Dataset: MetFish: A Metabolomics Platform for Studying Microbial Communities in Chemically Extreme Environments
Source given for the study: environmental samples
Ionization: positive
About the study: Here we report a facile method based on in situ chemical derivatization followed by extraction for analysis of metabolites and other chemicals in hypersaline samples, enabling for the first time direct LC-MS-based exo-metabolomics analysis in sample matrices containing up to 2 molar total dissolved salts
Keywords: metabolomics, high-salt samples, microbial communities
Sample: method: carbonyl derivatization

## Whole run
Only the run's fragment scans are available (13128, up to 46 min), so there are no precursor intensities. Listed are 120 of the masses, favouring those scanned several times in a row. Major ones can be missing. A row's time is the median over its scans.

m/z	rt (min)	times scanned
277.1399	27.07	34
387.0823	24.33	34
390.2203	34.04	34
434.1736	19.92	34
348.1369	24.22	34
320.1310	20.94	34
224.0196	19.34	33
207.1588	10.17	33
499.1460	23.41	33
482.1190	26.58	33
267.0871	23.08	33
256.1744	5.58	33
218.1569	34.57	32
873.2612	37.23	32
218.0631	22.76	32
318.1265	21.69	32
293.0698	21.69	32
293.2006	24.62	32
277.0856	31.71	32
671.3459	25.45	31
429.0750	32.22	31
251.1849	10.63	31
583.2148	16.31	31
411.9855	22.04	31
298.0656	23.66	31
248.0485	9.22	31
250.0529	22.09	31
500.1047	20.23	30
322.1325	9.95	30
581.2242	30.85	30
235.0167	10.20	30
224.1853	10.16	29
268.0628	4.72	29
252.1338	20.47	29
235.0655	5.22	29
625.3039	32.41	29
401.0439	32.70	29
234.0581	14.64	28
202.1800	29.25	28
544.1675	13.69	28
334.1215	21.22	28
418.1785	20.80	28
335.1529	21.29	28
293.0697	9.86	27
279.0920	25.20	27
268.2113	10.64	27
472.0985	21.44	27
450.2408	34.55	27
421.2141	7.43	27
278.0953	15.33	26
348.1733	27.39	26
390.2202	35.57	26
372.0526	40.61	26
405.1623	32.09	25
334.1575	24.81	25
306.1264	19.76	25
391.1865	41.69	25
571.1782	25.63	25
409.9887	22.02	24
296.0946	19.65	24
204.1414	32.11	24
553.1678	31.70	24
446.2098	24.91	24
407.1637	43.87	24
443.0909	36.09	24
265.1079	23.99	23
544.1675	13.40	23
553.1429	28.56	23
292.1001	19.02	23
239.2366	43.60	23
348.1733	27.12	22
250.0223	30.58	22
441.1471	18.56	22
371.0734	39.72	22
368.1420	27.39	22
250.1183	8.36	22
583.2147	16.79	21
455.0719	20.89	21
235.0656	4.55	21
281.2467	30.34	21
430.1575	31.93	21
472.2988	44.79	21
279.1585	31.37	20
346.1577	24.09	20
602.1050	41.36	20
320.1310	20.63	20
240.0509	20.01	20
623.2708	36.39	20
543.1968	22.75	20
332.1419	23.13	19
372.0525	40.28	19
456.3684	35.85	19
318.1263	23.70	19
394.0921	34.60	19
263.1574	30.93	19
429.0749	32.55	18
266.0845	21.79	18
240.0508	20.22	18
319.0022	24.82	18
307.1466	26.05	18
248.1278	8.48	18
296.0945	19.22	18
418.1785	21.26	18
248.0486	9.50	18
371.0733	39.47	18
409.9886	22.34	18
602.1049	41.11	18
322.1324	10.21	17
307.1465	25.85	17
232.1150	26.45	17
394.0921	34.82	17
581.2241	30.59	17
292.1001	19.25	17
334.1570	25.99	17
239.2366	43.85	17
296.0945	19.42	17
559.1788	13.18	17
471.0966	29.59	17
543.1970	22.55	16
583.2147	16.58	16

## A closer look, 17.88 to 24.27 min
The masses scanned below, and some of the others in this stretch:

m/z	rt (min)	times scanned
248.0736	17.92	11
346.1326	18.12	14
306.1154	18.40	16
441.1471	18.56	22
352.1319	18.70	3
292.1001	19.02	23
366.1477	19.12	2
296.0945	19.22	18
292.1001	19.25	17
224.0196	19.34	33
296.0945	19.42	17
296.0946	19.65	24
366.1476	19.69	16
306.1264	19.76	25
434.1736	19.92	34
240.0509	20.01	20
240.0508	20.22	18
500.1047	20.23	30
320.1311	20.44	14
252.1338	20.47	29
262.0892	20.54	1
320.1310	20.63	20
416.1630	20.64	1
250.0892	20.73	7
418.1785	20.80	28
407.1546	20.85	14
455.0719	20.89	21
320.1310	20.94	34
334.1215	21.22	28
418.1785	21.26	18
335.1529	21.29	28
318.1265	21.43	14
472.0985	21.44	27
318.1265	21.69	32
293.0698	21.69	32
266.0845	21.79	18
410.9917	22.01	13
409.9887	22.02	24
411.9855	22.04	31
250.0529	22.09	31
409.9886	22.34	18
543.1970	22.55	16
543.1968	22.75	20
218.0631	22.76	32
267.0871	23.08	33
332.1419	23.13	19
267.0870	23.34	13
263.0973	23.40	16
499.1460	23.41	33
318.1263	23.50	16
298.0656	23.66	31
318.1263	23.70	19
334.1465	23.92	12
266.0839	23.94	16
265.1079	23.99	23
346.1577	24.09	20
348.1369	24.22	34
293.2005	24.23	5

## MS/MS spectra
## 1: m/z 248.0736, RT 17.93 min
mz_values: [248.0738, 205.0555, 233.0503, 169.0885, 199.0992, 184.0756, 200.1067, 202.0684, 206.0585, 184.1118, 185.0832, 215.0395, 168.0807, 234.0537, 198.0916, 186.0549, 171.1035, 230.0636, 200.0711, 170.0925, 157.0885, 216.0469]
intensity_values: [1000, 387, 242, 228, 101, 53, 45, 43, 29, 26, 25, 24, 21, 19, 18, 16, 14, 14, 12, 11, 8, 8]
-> Ion formula C13H14NO2S+; adduct and structure open.
Peak formulas, by exact mass: m/z 248.0738 precursor | m/z 202.0684 C12H12NS+ loss of CH2O2 | m/z 200.1067 C13H14NO+ loss of OS | m/z 198.0916 C13H12NO+ loss of H2OS | m/z 186.0549 C11H8NO2+ loss of C2H6S | m/z 184.1118 C13H14N+ loss of O2S | m/z 184.0756 C12H10NO+ loss of CH4OS | m/z 168.0807 C12H10N+ loss of CH4O2S

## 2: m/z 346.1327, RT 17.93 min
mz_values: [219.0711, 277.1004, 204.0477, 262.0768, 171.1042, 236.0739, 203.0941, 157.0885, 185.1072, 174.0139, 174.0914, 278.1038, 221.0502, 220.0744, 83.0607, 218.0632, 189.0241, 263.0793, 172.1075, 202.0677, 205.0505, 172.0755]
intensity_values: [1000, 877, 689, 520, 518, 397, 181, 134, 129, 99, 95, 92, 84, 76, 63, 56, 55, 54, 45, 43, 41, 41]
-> Ion C16H20N5O2S+, likely [M+H]+ of C16H19N5O2S; structure open.
Peak formulas, by exact mass: m/z 277.1004 C14H17N2O2S+ loss of C2H3N3 | m/z 262.0768 C11H12N5OS+ loss of C5H8O | m/z 221.0502 C9H9N4OS+ loss of C7H11NO | m/z 219.0711 C10H11N4S+ loss of C6H9NO2 | m/z 204.0477 C11H10NOS+ loss of C5H10N4O | m/z 203.0941 C10H11N4O+ loss of C6H9NOS | m/z 189.0241 C8H5N4S+ loss of C8H15NO2 | m/z 185.1072 C12H13N2+ loss of C4H7N3O2S | m/z 172.0755 C11H10NO+ loss of C5H10N4OS | m/z 83.0607 C4H7N2+

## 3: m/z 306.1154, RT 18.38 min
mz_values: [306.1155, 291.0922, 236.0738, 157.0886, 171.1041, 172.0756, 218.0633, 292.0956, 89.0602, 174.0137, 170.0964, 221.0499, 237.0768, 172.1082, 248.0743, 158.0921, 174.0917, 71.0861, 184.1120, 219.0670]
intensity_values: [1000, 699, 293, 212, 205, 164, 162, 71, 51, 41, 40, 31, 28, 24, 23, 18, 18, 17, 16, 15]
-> Ion C16H20NO3S+, likely [M+H]+ of C16H19NO3S; structure open. Class: Naphthalenes.
Possible structures for C16H19NO3S [M+H]+ (probability): CC(=O)CCS(=O)(=O)c1cccc2c(N(C)C)cccc12 (in silico) 0.22 | not listed 0.78
Peak formulas, by exact mass: m/z 306.1155 precursor | m/z 218.0633 C12H12NOS+ loss of C4H8O2 | m/z 172.0756 C11H10NO+ loss of C5H10O2S

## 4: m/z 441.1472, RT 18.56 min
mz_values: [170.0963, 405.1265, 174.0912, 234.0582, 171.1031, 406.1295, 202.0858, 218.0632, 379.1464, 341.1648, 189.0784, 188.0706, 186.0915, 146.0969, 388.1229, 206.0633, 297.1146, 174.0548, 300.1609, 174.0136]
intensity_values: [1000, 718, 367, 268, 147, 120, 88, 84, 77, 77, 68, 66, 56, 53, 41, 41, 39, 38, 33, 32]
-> Ion C23H25N2O5S+, likely [M+H]+ of C23H24N2O5S; structure open. Class: Naphthalenes.
Peak formulas, by exact mass: m/z 405.1265 C23H21N2O3S+ loss of 2 H2O | m/z 388.1229 C20H22NO5S+ loss of C3H3N | m/z 341.1648 C23H21N2O+ | m/z 206.0633 C11H12NOS+ | m/z 202.0858 C12H12NO2+ | m/z 188.0706 C11H10NO2+ | m/z 186.0915 C12H12NO+ | m/z 146.0969 C10H12N+

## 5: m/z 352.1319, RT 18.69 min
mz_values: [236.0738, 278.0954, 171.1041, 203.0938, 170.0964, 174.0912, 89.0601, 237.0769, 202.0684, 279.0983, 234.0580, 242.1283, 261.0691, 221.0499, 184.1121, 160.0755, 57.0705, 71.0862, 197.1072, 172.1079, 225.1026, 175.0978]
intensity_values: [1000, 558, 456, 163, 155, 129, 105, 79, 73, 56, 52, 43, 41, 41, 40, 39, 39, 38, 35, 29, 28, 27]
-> Ion C16H22N3O4S+, likely [M+H]+ of C16H21N3O4S; structure open. Class: Naphthalenes.
Peak formulas, by exact mass: m/z 278.0954 C13H16N3O2S+ loss of C3H6O2 | m/z 261.0691 C13H13N2O2S+ loss of C3H9NO2 | m/z 242.1283 C14H16N3O+ loss of C2H6O3S | m/z 234.0580 C12H12NO2S+ loss of C4H10N2O2 | m/z 202.0684 C12H12NS+ loss of C4H10N2O4 | m/z 184.1121 C13H14N+ loss of C3H8N2O4S

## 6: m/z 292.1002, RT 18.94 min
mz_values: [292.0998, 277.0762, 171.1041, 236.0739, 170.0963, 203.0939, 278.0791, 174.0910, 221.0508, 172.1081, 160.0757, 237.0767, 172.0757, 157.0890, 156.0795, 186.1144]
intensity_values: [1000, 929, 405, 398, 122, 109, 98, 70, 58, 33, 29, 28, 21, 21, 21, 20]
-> Ion C15H18NO3S+, likely [M+H]+ of C15H17NO3S; structure open. Class: Naphthalenes.

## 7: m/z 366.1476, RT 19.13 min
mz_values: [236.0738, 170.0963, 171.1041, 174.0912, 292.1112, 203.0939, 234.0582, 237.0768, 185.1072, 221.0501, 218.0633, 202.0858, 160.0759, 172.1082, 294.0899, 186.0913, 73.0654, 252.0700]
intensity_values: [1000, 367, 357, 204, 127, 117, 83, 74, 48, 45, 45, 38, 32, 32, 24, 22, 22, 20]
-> Ion C17H24N3O4S+, likely [M+H]+ of C17H23N3O4S; structure open. Class: Naphthalenes.
Peak formulas, by exact mass: m/z 292.1112 C14H18N3O2S+ loss of C3H6O2 | m/z 234.0582 C12H12NO2S+ loss of C5H12N2O2 | m/z 218.0633 C12H12NOS+ loss of C5H12N2O3 | m/z 185.1072 C12H13N2+ loss of C5H11NO4S

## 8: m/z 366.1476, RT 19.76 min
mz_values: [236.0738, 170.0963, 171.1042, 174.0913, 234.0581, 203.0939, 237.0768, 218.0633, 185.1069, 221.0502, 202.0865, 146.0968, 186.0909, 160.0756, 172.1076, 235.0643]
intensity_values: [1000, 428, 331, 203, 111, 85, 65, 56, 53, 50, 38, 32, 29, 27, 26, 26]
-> Ion C17H24N3O4S+, likely [M+H]+ of C17H23N3O4S; structure open. Class: Naphthalenes.
Peak formulas, by exact mass: m/z 234.0581 C12H12NO2S+ loss of C5H12N2O2 | m/z 218.0633 C12H12NOS+ loss of C5H12N2O3 | m/z 185.1069 C12H13N2+ loss of C5H11NO4S

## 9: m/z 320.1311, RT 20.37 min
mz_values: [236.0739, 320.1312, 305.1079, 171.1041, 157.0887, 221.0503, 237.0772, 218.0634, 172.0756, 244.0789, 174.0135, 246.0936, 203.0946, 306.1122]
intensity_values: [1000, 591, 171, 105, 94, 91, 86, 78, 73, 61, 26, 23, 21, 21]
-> Ion C17H22NO3S+, likely [M+H]+ of C17H21NO3S; structure open. Class: Naphthalenes.
Possible structures for C17H21NO3S [M+H]+ (probability): CC(=O)CC(C)S(=O)(=O)c1cccc2c(N(C)C)cccc12 (in silico) 0.11 | not listed 0.89
Peak formulas, by exact mass: m/z 320.1312 precursor | m/z 244.0789 C14H14NOS+ loss of C3H8O2 | m/z 218.0634 C12H12NOS+ loss of C5H10O2 | m/z 172.0756 C11H10NO+ loss of C6H12O2S

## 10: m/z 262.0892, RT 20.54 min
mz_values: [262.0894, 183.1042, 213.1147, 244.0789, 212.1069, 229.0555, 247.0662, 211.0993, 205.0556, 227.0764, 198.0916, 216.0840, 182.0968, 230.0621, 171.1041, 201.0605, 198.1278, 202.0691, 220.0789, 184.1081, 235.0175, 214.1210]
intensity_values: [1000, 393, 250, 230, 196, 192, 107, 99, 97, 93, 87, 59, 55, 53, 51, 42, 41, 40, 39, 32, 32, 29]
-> Ion C14H16NO2S+, likely [M+H]+ of C14H15NO2S; structure open.
Peak formulas, by exact mass: m/z 262.0894 precursor | m/z 244.0789 C14H14NOS+ loss of H2O | m/z 230.0621 C13H12NOS+ loss of CH4O | m/z 220.0789 C12H14NOS+ loss of C2H2O | m/z 216.0840 C13H14NS+ loss of CH2O2 | m/z 212.1069 C14H14NO+ loss of H2OS | m/z 202.0691 C12H12NS+ loss of C2H4O2 | m/z 198.1278 C14H16N+ loss of O2S | m/z 198.0916 C13H12NO+ loss of CH4OS | m/z 182.0968 C13H12N+ loss of CH4O2S

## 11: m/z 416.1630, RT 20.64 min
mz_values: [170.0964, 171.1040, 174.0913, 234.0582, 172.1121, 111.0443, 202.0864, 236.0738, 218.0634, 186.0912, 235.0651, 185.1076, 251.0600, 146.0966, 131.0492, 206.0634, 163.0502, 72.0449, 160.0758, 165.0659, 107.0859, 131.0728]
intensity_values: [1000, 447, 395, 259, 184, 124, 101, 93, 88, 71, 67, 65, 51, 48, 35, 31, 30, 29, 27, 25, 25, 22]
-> Ion C21H26N3O4S+, likely [M+H]+ of C21H25N3O4S; structure open. Class: Naphthalenes.
Peak formulas, by exact mass: m/z 218.0634 C12H12NOS+ loss of C9H14N2O3 | m/z 202.0864 C12H12NO2+ | m/z 186.0912 C12H12NO+ | m/z 185.1076 C12H13N2+ | m/z 172.1121 C12H14N+ | m/z 146.0966 C10H12N+ | m/z 111.0443 C6H7O2+

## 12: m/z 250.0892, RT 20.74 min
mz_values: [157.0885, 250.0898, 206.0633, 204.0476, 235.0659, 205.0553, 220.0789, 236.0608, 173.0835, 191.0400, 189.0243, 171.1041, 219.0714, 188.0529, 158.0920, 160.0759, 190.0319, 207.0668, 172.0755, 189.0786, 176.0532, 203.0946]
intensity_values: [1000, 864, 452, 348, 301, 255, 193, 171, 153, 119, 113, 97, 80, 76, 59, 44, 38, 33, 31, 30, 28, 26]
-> Ion C13H16NO2S+, likely [M+H]+ of C13H15NO2S; structure open.
Peak formulas, by exact mass: m/z 250.0898 precursor | m/z 220.0789 C12H14NOS+ loss of CH2O | m/z 206.0633 C11H12NOS+ loss of C2H4O | m/z 204.0476 C11H10NOS+ loss of C2H6O | m/z 188.0529 C11H10NS+ loss of C2H6O2 | m/z 160.0759 C10H10NO+ loss of C3H6OS

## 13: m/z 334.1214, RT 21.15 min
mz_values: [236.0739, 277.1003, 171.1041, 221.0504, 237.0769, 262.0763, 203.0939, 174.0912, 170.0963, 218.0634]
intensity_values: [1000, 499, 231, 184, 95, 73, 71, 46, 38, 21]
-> Ion C16H20N3O3S+, likely [M+H]+ of C16H19N3O3S; structure open. Class: Naphthalenes.
Peak formulas, by exact mass: m/z 277.1003 C14H17N2O2S+ loss of C2H3NO

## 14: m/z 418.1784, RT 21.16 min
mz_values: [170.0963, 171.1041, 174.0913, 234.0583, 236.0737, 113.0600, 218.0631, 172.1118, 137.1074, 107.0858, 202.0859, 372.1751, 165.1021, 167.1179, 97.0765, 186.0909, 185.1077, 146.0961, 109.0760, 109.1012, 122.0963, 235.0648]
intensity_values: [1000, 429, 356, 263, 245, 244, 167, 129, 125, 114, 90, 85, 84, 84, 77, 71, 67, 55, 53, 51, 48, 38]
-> Ion C21H28N3O4S+, likely [M+H]+ of C21H27N3O4S; structure open. Class: Naphthalenes.
Peak formulas, by exact mass: m/z 372.1751 C20H26N3O2S+ loss of CH2O2 | m/z 234.0583 C12H12NO2S+ loss of C9H16N2O2 | m/z 202.0859 C12H12NO2+ | m/z 186.0909 C12H12NO+ | m/z 185.1077 C12H13N2+ | m/z 172.1118 C12H14N+ | m/z 167.1179 C9H15N2O+ | m/z 165.1021 C9H13N2O+ | m/z 146.0961 C10H12N+ | m/z 137.1074 C8H13N2+ | m/z 122.0963 C8H12N+ | m/z 113.0600 C6H9O2+ | m/z 109.1012 C8H13+ | m/z 109.0760 C6H9N2+ | m/z 107.0858 C8H11+ | m/z 97.0765 C5H9N2+

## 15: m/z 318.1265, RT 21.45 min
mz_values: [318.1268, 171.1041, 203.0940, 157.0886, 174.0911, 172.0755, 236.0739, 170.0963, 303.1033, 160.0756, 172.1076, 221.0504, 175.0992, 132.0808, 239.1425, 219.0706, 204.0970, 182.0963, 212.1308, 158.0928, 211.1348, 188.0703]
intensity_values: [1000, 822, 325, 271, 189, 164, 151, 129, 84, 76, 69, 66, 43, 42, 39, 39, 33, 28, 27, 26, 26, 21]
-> Ion C16H20N3O2S+, likely [M+H]+ of C16H19N3O2S; structure open. Class: Naphthalenes.
Peak formulas, by exact mass: m/z 318.1268 precursor | m/z 172.0755 C11H10NO+ loss of C5H10N2OS | m/z 160.0756 C10H10NO+ loss of C6H10N2OS | m/z 132.0808 C9H10N+ loss of C7H10N2O2S

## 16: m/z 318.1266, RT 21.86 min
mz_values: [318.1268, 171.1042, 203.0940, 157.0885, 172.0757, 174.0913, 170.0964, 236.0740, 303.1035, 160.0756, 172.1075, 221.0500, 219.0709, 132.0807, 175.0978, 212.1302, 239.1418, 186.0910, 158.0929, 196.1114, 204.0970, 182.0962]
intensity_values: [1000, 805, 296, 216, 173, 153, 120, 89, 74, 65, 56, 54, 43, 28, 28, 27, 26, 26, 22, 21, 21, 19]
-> Ion C16H20N3O2S+, likely [M+H]+ of C16H19N3O2S; structure open. Class: Naphthalenes.
Peak formulas, by exact mass: m/z 318.1268 precursor | m/z 172.0757 C11H10NO+ loss of C5H10N2OS | m/z 160.0756 C10H10NO+ loss of C6H10N2OS

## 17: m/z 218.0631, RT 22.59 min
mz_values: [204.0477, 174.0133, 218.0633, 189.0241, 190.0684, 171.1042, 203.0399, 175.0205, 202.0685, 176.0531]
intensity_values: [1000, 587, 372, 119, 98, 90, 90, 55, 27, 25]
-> Ion formula probably C12H12NOS+.
Peak formulas, by exact mass: m/z 218.0633 precursor | m/z 204.0477 C11H10NOS+ loss of CH2 | m/z 190.0684 C11H12NS+ loss of CO | m/z 175.0205 C10H7OS+ loss of C2H5N

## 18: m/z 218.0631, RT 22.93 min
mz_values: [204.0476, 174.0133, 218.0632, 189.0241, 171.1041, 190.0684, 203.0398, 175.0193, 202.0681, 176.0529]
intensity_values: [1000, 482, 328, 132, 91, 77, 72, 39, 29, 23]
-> Ion formula probably C12H12NOS+.
Peak formulas, by exact mass: m/z 218.0632 precursor | m/z 204.0476 C11H10NOS+ loss of CH2 | m/z 190.0684 C11H12NS+ loss of CO

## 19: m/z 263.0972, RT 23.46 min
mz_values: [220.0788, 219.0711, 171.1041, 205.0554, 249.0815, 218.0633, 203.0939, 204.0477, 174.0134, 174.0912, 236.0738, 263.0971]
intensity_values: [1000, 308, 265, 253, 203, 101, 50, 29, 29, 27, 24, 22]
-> Reads as calcium adduct ion (CaC16H17N+).

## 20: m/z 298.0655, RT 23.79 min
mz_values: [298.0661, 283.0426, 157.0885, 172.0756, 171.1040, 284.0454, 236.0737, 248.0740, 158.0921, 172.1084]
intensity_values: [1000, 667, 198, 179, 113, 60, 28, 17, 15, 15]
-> Ion C14H17ClNO2S+, likely [M+H]+ of C14H16ClNO2S; structure open. Class: Naphthalenes.
Possible structures for C14H16ClNO2S [M+H]+ (probability): CN(C)c1cccc2c(S(=O)(=O)CCCl)cccc12 (in silico) 0.18 | not listed 0.82
Peak formulas, by exact mass: m/z 298.0661 precursor | m/z 172.0756 C11H10NO+ loss of C3H7ClOS

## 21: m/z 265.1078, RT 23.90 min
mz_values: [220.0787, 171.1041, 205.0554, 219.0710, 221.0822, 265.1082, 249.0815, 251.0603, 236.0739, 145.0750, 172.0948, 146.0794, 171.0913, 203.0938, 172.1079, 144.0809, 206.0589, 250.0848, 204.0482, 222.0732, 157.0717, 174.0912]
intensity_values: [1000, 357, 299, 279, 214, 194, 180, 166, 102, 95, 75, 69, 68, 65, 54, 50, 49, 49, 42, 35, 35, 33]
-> Ion C14H18NO2S+, likely [M+H]+ of C14H17NO2S; structure open. Class: Naphthalenes. The selected precursor is its M+1 isotope peak.

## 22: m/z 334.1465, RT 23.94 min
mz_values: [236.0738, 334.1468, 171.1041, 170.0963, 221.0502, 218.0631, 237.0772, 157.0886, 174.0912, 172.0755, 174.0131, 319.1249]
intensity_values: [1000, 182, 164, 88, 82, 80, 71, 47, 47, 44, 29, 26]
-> Ion C18H24NO3S+, likely [M+H]+ of C18H23NO3S; structure open. Class: Naphthalenes.
Peak formulas, by exact mass: m/z 334.1468 precursor | m/z 218.0631 C12H12NOS+ loss of C6H12O2 | m/z 172.0755 C11H10NO+ loss of C7H14O2S

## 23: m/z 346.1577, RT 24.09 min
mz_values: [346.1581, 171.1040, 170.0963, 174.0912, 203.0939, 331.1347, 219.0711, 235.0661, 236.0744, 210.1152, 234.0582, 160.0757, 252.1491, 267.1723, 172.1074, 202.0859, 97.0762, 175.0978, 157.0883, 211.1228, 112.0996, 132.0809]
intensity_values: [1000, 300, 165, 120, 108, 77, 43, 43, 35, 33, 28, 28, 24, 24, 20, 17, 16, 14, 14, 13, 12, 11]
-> Ion C18H24N3O2S+, likely [M+H]+ of C18H23N3O2S; structure open.
Peak formulas, by exact mass: m/z 346.1581 precursor | m/z 252.1491 C16H18N3+ loss of C2H6O2S | m/z 234.0582 C12H12NO2S+ loss of C6H12N2 | m/z 211.1228 C14H15N2+ loss of C4H9NO2S | m/z 202.0859 C12H12NO2+ loss of C6H12N2S | m/z 160.0757 C10H10NO+ loss of C8H14N2OS | m/z 97.0762 C5H9N2+

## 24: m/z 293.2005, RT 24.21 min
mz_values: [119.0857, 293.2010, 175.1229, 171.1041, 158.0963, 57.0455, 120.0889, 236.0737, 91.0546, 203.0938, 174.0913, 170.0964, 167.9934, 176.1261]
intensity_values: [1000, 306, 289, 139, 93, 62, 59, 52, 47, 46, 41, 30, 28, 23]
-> Ion C20H25N2+, likely [M+H]+ of C20H24N2; structure open. Class: Benzene and substituted derivatives.
Possible structures for C20H24N2 [M+H]+ (probability): CC(C)(N=CC=NC(C)(C)c1ccccc1)c1ccccc1 (in silico) 0.16 | not listed 0.84
Peak formulas, by exact mass: m/z 293.2010 precursor | m/z 175.1229 C11H15N2+ loss of C9H10 | m/z 158.0963 C11H12N+ loss of C9H13N | m/z 119.0857 C9H11+ loss of C11H14N2 | m/z 91.0546 C7H7+ | m/z 57.0455 C2H5N2+

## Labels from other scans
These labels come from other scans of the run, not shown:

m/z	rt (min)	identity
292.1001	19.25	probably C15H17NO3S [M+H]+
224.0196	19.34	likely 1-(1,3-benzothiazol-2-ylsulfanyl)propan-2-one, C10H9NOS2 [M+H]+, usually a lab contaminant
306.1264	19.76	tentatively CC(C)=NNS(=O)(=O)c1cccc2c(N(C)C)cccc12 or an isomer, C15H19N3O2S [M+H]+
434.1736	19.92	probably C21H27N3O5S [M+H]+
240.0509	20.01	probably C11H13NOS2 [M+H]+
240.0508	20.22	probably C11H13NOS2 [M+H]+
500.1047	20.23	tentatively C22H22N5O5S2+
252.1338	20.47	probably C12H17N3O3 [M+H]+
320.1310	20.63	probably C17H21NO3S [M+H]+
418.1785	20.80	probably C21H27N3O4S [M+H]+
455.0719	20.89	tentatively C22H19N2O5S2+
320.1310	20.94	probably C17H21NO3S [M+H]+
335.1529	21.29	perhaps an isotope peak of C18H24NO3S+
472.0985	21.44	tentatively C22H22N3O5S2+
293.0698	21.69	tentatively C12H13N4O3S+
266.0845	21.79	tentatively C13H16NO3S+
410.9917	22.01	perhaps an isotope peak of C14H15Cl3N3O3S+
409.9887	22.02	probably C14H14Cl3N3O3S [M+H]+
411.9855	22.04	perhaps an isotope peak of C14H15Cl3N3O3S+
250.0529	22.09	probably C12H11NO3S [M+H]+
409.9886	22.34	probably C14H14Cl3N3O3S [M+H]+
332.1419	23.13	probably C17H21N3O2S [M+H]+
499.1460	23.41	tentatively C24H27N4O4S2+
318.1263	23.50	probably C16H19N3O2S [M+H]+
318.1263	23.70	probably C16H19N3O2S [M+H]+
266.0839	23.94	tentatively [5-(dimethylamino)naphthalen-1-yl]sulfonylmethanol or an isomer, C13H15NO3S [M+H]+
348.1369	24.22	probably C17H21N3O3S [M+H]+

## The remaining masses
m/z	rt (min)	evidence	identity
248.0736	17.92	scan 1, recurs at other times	C13H14NO2S+ (perhaps background, or a peak's tail)
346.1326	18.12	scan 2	probably C16H19N5O2S [M+H]+
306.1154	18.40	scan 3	probably C16H19NO3S [M+H]+
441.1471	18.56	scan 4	probably C23H24N2O5S [M+H]+
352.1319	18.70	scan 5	probably C16H21N3O4S [M+H]+
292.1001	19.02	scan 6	probably C15H17NO3S [M+H]+
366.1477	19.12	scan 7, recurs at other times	probably C17H23N3O4S [M+H]+ (perhaps background, or a peak's tail)
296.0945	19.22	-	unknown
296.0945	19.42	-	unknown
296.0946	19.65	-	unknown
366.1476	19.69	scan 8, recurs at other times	probably C17H23N3O4S [M+H]+ (perhaps background, or a peak's tail)
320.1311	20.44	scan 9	probably C17H21NO3S [M+H]+
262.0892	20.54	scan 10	probably C14H15NO2S [M+H]+
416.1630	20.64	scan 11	probably C21H25N3O4S [M+H]+
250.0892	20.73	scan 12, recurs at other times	probably C13H15NO2S [M+H]+ (perhaps background, or a peak's tail)
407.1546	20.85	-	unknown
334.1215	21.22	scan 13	probably C16H19N3O3S [M+H]+
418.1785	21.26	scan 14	probably C21H27N3O4S [M+H]+
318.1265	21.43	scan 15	probably C16H19N3O2S [M+H]+
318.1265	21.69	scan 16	probably C16H19N3O2S [M+H]+
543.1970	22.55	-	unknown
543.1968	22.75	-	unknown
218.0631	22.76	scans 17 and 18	tentatively C12H12NOS+
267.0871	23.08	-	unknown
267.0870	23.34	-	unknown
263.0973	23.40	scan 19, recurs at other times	probably a calcium adduct ion (perhaps background, or a peak's tail)
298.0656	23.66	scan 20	probably C14H16ClNO2S [M+H]+
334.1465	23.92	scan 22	probably C18H23NO3S [M+H]+
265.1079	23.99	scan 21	perhaps an isotope peak of C14H18NO2S+
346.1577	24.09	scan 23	probably C18H23N3O2S [M+H]+
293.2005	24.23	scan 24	probably C20H24N2 [M+H]+